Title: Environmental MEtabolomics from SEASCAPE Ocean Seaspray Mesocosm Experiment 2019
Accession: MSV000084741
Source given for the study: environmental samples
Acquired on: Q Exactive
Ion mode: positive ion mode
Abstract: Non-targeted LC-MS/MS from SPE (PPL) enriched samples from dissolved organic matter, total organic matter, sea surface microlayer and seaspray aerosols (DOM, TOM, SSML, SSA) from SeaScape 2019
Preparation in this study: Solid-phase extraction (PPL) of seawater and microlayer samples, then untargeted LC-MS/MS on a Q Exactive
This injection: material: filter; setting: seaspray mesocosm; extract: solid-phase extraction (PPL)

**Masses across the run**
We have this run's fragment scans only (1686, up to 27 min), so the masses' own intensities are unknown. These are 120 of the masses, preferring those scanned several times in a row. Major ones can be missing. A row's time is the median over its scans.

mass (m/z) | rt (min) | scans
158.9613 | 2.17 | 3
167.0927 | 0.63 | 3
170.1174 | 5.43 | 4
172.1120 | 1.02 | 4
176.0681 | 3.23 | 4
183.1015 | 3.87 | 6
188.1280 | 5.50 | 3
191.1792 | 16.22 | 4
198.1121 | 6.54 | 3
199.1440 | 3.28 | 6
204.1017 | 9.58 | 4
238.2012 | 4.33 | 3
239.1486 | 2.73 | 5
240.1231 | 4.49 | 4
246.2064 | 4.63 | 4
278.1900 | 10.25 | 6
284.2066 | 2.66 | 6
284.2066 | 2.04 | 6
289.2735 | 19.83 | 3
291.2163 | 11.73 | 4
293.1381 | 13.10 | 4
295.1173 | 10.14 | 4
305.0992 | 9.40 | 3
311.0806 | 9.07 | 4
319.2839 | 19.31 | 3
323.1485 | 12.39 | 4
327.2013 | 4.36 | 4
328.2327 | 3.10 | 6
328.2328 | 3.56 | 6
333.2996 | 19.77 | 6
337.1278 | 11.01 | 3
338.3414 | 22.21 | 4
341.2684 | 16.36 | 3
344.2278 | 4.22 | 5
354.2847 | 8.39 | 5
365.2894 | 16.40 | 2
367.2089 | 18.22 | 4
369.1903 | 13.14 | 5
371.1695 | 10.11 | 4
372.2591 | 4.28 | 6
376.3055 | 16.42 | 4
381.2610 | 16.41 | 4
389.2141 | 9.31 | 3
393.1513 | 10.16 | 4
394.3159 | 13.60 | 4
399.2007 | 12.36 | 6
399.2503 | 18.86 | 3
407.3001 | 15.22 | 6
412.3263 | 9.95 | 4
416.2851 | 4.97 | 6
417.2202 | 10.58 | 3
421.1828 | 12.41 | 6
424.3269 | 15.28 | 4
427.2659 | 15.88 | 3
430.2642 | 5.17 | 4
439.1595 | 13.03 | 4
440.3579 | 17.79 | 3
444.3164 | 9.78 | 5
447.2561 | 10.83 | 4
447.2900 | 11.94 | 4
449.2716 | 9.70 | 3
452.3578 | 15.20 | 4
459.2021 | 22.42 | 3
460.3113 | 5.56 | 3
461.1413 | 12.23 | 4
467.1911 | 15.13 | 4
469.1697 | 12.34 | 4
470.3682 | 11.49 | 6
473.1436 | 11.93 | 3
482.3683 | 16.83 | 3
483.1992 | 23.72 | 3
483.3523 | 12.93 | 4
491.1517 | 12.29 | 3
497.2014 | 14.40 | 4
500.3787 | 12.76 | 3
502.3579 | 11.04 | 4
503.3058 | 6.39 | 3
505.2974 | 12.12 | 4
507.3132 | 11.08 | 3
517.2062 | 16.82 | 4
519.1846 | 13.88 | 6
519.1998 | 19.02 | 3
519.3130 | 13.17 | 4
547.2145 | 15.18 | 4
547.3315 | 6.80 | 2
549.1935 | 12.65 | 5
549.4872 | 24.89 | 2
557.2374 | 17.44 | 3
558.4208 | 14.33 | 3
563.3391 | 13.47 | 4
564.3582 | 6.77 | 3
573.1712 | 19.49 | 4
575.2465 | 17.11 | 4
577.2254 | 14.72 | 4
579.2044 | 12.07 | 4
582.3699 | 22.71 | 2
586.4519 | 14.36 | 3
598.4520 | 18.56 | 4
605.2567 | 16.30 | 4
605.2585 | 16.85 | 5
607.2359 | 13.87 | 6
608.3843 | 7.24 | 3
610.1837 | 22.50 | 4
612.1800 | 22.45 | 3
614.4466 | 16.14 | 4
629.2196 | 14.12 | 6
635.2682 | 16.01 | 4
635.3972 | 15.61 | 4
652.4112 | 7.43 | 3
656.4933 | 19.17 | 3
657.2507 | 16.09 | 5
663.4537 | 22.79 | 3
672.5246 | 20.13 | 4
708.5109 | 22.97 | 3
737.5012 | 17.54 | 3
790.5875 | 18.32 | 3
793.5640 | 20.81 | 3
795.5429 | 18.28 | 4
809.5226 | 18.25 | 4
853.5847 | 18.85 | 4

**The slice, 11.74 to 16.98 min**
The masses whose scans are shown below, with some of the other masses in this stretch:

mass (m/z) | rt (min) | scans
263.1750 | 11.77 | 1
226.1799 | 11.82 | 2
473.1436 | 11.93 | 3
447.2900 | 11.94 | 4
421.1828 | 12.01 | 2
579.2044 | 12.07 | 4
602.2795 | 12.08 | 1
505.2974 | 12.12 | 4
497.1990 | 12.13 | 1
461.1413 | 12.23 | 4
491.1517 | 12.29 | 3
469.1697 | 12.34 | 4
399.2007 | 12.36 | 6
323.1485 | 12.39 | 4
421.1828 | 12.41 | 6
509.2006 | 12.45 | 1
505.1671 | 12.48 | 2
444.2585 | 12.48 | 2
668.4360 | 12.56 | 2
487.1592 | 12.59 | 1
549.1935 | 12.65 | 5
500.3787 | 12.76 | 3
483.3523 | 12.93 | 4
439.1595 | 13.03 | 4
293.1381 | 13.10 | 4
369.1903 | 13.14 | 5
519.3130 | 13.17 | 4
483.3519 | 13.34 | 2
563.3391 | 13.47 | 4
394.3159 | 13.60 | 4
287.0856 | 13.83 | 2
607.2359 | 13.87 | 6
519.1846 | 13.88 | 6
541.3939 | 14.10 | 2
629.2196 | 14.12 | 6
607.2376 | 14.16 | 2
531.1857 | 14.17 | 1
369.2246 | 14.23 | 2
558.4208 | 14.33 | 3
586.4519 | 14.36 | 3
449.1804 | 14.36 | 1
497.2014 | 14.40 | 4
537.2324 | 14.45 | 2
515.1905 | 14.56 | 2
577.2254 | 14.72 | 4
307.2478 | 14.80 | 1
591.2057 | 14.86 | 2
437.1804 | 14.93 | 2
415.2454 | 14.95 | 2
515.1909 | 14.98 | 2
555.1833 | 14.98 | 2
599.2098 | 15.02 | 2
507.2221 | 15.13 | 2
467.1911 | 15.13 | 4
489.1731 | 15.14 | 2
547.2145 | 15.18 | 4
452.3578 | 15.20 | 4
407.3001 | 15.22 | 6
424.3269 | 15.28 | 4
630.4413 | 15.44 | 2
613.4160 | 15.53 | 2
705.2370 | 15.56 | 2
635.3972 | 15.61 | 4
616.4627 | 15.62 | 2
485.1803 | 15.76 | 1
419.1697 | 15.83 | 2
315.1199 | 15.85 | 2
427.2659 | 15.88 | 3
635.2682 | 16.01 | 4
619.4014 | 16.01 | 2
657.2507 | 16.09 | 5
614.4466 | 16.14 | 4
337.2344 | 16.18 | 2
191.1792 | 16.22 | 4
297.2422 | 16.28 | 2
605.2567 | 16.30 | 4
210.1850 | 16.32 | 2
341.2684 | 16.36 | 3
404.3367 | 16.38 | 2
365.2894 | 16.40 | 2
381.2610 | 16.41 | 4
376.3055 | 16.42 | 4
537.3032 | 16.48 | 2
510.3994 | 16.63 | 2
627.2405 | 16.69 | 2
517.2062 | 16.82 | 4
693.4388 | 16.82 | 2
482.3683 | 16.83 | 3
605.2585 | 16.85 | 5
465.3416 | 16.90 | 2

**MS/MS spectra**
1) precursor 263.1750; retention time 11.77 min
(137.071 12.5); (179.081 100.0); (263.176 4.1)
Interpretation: Assigned product ions: 179.081 C9H11N2O2+, 137.071 C7H9N2O+. Ion formula probably C15H23N2O2+.

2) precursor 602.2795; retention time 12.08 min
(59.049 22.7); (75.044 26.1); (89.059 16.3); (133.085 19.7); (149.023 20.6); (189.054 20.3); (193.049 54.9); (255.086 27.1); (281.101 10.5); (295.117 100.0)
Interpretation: Ion formula probably C28H44NO13+. A better scan would help confirm this.

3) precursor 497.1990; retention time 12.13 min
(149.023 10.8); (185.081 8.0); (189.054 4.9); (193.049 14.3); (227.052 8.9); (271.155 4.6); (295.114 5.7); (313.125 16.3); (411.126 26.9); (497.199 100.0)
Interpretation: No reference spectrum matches. Formula: undetermined.

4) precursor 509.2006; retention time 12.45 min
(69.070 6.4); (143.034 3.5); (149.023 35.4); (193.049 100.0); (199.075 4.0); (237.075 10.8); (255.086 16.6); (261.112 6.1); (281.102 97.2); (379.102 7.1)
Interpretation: Ion formula C25H33O11+; adduct and structure open.

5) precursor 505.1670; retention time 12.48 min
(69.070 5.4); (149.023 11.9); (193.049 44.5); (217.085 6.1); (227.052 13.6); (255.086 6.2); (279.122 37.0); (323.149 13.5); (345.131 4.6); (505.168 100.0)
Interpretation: Likely formula C23H30O11 ([M+Na]+, ion C23H30NaO11+).

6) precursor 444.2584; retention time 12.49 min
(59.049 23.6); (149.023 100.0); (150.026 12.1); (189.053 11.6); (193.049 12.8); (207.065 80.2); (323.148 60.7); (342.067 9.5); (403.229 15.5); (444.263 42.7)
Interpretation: Peaks explained: 207.065 C11H11O4+, 193.049 C10H9O4+, 149.023 C8H5O3+, 59.049 C3H7O+. Likely formula C22H34O8 ([M+NH4]+, ion C22H38NO8+). Class: Benzene and substituted derivatives.

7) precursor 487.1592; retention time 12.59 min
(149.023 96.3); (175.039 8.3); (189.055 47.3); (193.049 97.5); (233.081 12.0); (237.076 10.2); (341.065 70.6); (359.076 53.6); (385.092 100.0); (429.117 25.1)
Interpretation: Ion formula probably C25H27O10+.

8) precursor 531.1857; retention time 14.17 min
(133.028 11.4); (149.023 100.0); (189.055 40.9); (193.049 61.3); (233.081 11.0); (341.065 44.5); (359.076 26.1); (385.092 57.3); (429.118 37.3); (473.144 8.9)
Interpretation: Fragments: 385.092 C20H17O8+, 193.049 C10H9O4+, 149.023 C8H5O3+. Ion formula probably C27H31O11+.

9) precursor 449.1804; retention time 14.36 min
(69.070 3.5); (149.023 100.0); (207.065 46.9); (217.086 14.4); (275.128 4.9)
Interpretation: Ion formula probably C23H29O9+. Another ion of the same compound would help confirm this.

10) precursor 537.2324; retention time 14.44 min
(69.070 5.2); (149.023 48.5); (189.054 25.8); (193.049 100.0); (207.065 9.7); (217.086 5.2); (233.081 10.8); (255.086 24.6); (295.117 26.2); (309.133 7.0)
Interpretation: Ion formula probably C27H37O11+.

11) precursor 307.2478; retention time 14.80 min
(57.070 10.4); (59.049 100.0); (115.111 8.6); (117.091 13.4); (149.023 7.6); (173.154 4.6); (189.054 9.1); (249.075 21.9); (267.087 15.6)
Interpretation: Assigned ions: 117.091 C6H13O2+, 59.049 C3H7O+, 57.070 C4H9+. Likely formula C16H34O5 ([M+H]+, ion C16H35O5+).

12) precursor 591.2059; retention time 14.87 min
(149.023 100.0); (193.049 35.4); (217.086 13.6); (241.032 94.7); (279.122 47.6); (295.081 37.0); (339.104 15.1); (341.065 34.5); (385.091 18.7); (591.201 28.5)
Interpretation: Likely formula C29H34O13 ([M+H]+, ion C29H35O13+). Another ion of the same compound would help confirm this.

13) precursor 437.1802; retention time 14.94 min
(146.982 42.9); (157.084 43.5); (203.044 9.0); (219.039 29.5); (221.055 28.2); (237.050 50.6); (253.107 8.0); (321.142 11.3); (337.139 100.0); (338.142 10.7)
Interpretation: Ion formula probably C22H29O9+. A better scan would help confirm this. Much of the strong signal is not assigned to this ion.

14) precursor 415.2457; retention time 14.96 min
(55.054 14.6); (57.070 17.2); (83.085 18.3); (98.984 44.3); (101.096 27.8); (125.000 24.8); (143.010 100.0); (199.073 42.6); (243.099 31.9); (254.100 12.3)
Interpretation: Likely formula C18H39O8P ([M+H]+, ion C18H40O8P+). Class: Organic phosphoric acids and derivatives.

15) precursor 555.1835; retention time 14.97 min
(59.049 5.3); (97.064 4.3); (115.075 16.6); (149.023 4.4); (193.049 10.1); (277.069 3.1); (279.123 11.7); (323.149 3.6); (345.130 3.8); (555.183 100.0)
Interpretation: Assigned ions: 279.123 C15H19O5+, 193.049 C10H9O4+, 115.075 C6H11O2+, 59.049 C3H7O+. Ion formula probably C27H32NaO11+.

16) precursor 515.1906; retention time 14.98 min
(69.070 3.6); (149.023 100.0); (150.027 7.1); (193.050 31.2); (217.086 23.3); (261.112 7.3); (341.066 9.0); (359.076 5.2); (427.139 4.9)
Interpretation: Ion formula probably C27H31O10+.

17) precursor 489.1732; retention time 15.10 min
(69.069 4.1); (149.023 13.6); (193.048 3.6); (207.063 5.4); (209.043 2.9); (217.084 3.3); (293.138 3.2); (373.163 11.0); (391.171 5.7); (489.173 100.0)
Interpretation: Ion formula probably C23H30NaO10+.

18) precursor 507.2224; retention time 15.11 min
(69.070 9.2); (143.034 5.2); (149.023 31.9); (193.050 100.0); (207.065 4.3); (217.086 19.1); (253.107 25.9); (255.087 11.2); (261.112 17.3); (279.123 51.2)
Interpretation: Ion formula probably C26H35O10+.

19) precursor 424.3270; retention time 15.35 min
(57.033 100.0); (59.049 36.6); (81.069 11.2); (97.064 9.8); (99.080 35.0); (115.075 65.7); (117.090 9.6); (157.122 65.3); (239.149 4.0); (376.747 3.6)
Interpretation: Fragment formulas: 115.075 C6H11O2+, 57.033 C3H5O+. Tentatively C=CCOCC(C)OCC(C)OCC(C)OCC(C)OCC(C)OCC(C)O (C21H42O7, [M+NH4]+).
Ranked candidates for C21H42O7 [M+NH4]+: C=CCOCC(C)OCC(C)OCC(C)OCC(C)OCC(C)OCC(C)O: 62% | C=CCOC(C)COC(C)COC(C)COC(C)COC(C)COC(C)CO (in silico): 3% | none of these: 35%

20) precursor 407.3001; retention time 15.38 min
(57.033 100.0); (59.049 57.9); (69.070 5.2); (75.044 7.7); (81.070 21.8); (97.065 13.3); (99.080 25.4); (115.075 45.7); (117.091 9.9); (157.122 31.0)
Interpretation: Appears at about the same time as scan 19, and the two masses fit one molecule, C21H42O7, as [M+NH4]+ there and [M+H]+ here. Assigned ions: 115.075 C6H11O2+, 59.049 C3H7O+, 57.033 C3H5O+. Tentatively C=CCOCC(C)OCC(C)OCC(C)OCC(C)OCC(C)OCC(C)O (C21H42O7, [M+H]+). Class: Organooxygen compounds.
Ranked candidates for C21H42O7 [M+H]+: C=CCOCC(C)OCC(C)OCC(C)OCC(C)OCC(C)OCC(C)O: 55% | none of these: 45%

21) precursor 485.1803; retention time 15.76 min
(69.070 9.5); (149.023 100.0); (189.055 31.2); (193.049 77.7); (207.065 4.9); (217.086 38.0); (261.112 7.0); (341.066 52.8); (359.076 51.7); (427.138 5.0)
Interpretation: Assigned product ions: 341.066 C18H13O7+, 193.049 C10H9O4+, 149.023 C8H5O3+. Ion formula probably C26H29O9+.

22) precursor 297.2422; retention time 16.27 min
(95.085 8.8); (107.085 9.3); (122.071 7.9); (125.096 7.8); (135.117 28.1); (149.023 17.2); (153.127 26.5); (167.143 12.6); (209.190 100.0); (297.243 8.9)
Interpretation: Likely formula C18H32O3 ([M+H]+, ion C18H33O3+).

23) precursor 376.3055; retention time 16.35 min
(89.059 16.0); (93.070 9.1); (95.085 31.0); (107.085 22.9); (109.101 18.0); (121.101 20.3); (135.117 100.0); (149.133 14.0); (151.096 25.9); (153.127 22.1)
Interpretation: Likely formula C20H38O5 ([M+NH4]+, ion C20H42NO5+).

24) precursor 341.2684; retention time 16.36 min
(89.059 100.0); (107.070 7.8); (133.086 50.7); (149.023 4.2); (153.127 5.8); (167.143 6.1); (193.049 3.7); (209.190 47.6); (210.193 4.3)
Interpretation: Comes out with scan 23, and the two masses fit one molecule, C20H38O5, as [M+NH4]+ there and [M+H-H2O]+ here. So this ion is probably C20H37O4+.

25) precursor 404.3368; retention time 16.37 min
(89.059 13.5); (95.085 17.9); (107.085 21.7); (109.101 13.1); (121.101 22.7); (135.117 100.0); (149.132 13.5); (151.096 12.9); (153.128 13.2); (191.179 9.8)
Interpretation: Ion formula probably C22H46NO5+. A better scan would help confirm this.

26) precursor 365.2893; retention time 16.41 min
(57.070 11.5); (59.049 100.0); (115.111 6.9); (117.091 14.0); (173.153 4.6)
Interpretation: Peaks explained: 117.091 C6H13O2+, 59.049 C3H7O+. Likely formula C19H40O6 ([M+H]+, ion C19H41O6+).
Ranked candidates for C19H40O6 [M+H]+: 5,8,11,14-tetramethyl-4,7,10,13,16-pentaoxaicosan-2-ol, CCCCOCC(C)OCC(C)OCC(C)OCC(C)OCC(C)O: 8% | CCCCOC(C)COC(C)COC(C)COC(C)COC(C)CO: 6% | none of these: 86%

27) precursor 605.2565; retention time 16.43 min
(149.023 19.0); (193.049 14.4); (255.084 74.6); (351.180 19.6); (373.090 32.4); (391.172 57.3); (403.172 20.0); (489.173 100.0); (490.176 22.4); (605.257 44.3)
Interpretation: Ion formula probably C31H41O12+. A better scan would help confirm this.

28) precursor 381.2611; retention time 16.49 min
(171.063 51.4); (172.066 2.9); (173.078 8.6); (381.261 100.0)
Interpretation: Elutes with scan 23, and the two masses fit one molecule, C20H38O5, as [M+NH4]+ there and [M+Na]+ here. The ion is then C20H38NaO5+.

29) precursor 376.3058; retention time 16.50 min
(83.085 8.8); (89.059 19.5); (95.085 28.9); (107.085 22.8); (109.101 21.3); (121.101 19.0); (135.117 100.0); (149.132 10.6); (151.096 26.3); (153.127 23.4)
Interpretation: Fragments: 135.117 C10H15+, 95.085 C7H11+. Likely formula C20H38O5 ([M+NH4]+, ion C20H42NO5+).

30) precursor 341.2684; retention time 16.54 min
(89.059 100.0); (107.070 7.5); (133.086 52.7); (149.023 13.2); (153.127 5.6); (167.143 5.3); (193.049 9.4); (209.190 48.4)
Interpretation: Elutes with scan 23, and the two masses fit one molecule, C20H38O5, as [M+NH4]+ there and [M+H-H2O]+ here. So this ion is probably C20H37O4+.

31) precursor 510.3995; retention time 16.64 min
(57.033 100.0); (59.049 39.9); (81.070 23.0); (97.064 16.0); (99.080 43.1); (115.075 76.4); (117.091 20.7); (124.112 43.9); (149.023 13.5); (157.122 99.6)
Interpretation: Fragment formulas: 157.122 C9H17O2+, 115.075 C6H11O2+, 57.033 C3H5O+. Ion formula probably C26H56NO8+. Class: Organooxygen compounds.

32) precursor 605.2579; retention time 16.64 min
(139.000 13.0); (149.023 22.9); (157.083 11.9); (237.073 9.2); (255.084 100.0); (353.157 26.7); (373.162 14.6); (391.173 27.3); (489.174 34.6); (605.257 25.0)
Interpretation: Ion formula probably C31H41O12+. A better scan would help confirm this.

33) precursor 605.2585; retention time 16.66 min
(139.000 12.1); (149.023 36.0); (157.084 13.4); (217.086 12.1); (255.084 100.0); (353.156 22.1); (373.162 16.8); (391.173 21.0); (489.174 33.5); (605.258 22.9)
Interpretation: Ion formula probably C31H41O12+. A better scan would help confirm this.

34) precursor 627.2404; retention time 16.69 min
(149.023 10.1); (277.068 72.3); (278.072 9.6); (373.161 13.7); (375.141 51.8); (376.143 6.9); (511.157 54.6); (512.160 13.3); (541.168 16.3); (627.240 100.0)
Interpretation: Likely formula C31H40O12 ([M+Na]+, ion C31H40NaO12+).

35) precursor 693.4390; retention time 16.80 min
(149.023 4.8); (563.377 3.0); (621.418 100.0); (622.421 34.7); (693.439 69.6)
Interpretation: Ion formula probably C33H66NaO13+.
Ranked candidates for C33H66O13 [M+Na]+: CC(O)COC(C)COC(C)COC(C)COC(C)COC(C)COC(C)COC(C)COC(C)COC(C)COCCC(=O)O: 49% | none of these: 51%

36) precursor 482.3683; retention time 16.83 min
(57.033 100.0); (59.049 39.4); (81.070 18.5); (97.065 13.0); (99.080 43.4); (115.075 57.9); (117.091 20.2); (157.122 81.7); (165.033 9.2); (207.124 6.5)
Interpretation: Likely formula C24H48O8 ([M+NH4]+, ion C24H52NO8+). Class: Organooxygen compounds.
Ranked candidates for C24H48O8 [M+NH4]+: C=CCOCC(C)OCC(C)OCC(C)OCC(C)OCC(C)OCC(C)OCC(C)O (in silico): 22% | none of these: 78%

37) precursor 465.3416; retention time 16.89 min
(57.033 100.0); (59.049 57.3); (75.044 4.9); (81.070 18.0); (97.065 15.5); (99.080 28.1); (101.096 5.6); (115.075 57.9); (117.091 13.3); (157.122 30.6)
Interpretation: Elutes with scan 36, and together they fit one molecule, C24H48O8, as [M+NH4]+ there and [M+H]+ here. The ion is then C24H49O8+.
Ranked candidates: C=CCOCC(C)OCC(C)OCC(C)OCC(C)OCC(C)OCC(C)OCC(C)O as [M+H]+ (in silico): 16% | PPG (8), CC(O)COC(C)COC(C)COC(C)COC(C)COC(C)COC(C)COC(C)CO as [M+H-H2O]+: 10% | none of these: 74%

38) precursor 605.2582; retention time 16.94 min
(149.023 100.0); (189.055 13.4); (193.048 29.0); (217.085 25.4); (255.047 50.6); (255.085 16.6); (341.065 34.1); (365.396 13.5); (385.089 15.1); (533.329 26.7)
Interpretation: Likely formula C31H40O12 ([M+H]+, ion C31H41O12+). A better scan would help confirm this.

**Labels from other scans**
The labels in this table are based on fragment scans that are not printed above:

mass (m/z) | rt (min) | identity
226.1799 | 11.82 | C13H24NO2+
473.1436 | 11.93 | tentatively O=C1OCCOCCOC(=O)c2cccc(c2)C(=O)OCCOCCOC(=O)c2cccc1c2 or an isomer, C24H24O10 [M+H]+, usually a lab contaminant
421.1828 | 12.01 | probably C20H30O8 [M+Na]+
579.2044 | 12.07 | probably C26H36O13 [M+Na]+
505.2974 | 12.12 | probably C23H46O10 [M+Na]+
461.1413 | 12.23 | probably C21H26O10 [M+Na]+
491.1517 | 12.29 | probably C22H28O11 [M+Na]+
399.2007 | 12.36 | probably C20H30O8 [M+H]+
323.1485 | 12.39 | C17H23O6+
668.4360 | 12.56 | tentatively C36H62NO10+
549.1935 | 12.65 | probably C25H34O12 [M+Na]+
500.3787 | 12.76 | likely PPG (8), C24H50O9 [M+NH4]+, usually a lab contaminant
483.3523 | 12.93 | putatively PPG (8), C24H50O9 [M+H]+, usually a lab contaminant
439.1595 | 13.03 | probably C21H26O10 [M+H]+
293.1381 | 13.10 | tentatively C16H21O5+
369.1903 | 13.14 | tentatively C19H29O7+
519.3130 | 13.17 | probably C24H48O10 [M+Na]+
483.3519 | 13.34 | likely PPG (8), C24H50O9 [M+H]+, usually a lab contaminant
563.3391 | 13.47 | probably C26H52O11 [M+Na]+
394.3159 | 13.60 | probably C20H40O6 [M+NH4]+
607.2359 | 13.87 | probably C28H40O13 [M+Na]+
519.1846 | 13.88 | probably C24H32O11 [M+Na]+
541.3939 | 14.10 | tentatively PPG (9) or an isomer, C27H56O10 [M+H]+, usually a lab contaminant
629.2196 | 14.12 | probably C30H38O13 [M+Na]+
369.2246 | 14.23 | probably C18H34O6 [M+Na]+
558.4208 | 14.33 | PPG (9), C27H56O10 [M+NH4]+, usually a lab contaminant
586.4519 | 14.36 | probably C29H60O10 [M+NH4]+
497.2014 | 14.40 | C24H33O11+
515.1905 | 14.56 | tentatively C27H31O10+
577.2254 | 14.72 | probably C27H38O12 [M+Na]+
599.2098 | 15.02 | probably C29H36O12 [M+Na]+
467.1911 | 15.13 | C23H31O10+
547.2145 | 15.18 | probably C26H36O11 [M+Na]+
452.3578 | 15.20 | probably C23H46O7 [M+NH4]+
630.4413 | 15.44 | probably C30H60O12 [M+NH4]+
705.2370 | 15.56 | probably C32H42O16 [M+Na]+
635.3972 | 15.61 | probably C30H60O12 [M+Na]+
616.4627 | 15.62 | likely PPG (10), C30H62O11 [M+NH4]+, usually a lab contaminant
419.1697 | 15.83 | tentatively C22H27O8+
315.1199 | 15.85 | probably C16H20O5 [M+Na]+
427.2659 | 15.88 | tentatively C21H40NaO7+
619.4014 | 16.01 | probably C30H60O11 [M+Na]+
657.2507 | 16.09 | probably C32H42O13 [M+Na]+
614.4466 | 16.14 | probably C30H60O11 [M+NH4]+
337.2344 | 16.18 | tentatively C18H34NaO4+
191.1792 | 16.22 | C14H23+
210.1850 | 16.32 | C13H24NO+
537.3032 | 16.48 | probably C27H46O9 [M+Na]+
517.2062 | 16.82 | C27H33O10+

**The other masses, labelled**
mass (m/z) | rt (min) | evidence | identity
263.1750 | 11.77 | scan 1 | tentatively C15H23N2O2+
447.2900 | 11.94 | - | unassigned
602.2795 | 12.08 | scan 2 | tentatively C28H44NO13+
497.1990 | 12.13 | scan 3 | unassigned
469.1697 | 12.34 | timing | probably [M+H]+ of the molecule that gives 491.1517 (C22H28O11)
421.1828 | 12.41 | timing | probably [M+Na]+ of the molecule that gives 399.2007 (C20H30O8)
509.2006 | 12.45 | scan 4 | C25H33O11+
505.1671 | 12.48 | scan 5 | probably C23H30O11 [M+Na]+
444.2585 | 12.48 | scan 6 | probably C22H34O8 [M+NH4]+
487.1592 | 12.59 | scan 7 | tentatively C25H27O10+
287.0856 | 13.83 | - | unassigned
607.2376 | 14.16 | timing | probably [M+H]+ of the molecule that gives 629.2196 (C30H38O13)
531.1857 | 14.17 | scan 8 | tentatively C27H31O11+
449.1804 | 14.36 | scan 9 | tentatively C23H29O9+
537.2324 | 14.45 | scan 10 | tentatively C27H37O11+
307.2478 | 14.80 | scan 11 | probably C16H34O5 [M+H]+
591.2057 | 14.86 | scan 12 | probably C29H34O13 [M+H]+
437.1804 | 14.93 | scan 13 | tentatively C22H29O9+ (the spectrum may be mixed)
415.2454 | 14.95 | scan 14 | probably C18H39O8P [M+H]+
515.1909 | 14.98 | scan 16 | tentatively C27H31O10+
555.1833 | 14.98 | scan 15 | tentatively C27H32NaO11+
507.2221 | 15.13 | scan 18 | tentatively C26H35O10+
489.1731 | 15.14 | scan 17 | tentatively C23H30NaO10+
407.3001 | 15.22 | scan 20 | tentatively C=CCOCC(C)OCC(C)OCC(C)OCC(C)OCC(C)OCC(C)O, C21H42O7 [M+H]+, usually a lab contaminant
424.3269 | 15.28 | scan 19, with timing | probably [M+NH4]+ of the molecule that gives 407.3001 (tentatively C=CCOCC(C)OCC(C)OCC(C)OCC(C)OCC(C)OCC(C)O), usually a lab contaminant
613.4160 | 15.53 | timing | probably [M+H]+ of the molecule that gives 630.4413 (C30H60O12)
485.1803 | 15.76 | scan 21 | tentatively C26H29O9+
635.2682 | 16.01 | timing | probably [M+H]+ of the molecule that gives 657.2507 (C32H42O13)
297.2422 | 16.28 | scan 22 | probably C18H32O3 [M+H]+
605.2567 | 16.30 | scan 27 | tentatively C31H41O12+
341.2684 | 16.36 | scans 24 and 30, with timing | probably [M+H-H2O]+ of the molecule that gives 376.3055 (C20H38O5)
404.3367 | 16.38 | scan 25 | tentatively C22H46NO5+
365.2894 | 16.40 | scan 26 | probably C19H40O6 [M+H]+
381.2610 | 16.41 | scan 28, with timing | probably [M+Na]+ of the molecule that gives 376.3055 (C20H38O5)
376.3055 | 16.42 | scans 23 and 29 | probably C20H38O5 [M+NH4]+
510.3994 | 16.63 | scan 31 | tentatively C26H56NO8+
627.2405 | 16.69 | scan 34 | probably C31H40O12 [M+Na]+
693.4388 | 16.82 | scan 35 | tentatively C33H66NaO13+
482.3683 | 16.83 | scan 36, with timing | probably [M+NH4]+ of the molecule that gives 465.3416 (C24H48O8)
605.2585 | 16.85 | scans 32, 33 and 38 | probably C31H40O12 [M+H]+
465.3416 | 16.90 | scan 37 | probably C24H48O8 [M+H]+

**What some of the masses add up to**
- At 12.29 min, 2 masses probably come from one molecule, C22H28O11: 491.1517 [M+Na]+ and 469.1697 [M+H]+.
- At 12.36 min, 2 masses probably come from one molecule, C20H30O8: 399.2007 [M+H]+ and 421.1828 [M+Na]+.
- At 14.12 min, 2 masses probably come from one molecule, C30H38O13: 629.2196 [M+Na]+ and 607.2376 [M+H]+.
- At 15.22 min, 2 masses probably come from one molecule, tentatively C=CCOCC(C)OCC(C)OCC(C)OCC(C)OCC(C)OCC(C)O (C21H42O7), usually a lab contaminant: 407.3001 [M+H]+ and 424.3269 [M+NH4]+.
- At 15.44 min, 2 masses probably come from one molecule, C30H60O12: 630.4413 [M+NH4]+ and 613.4160 [M+H]+.
- At 16.09 min, 2 masses probably come from one molecule, C32H42O13: 657.2507 [M+Na]+ and 635.2682 [M+H]+.
- At 16.42 min, 3 masses probably come from one molecule, C20H38O5: 376.3055 [M+NH4]+, 381.2610 [M+Na]+ and 341.2684 [M+H-H2O]+.
- At 16.90 min, 2 masses probably come from one molecule, C24H48O8: 465.3416 [M+H]+ and 482.3683 [M+NH4]+.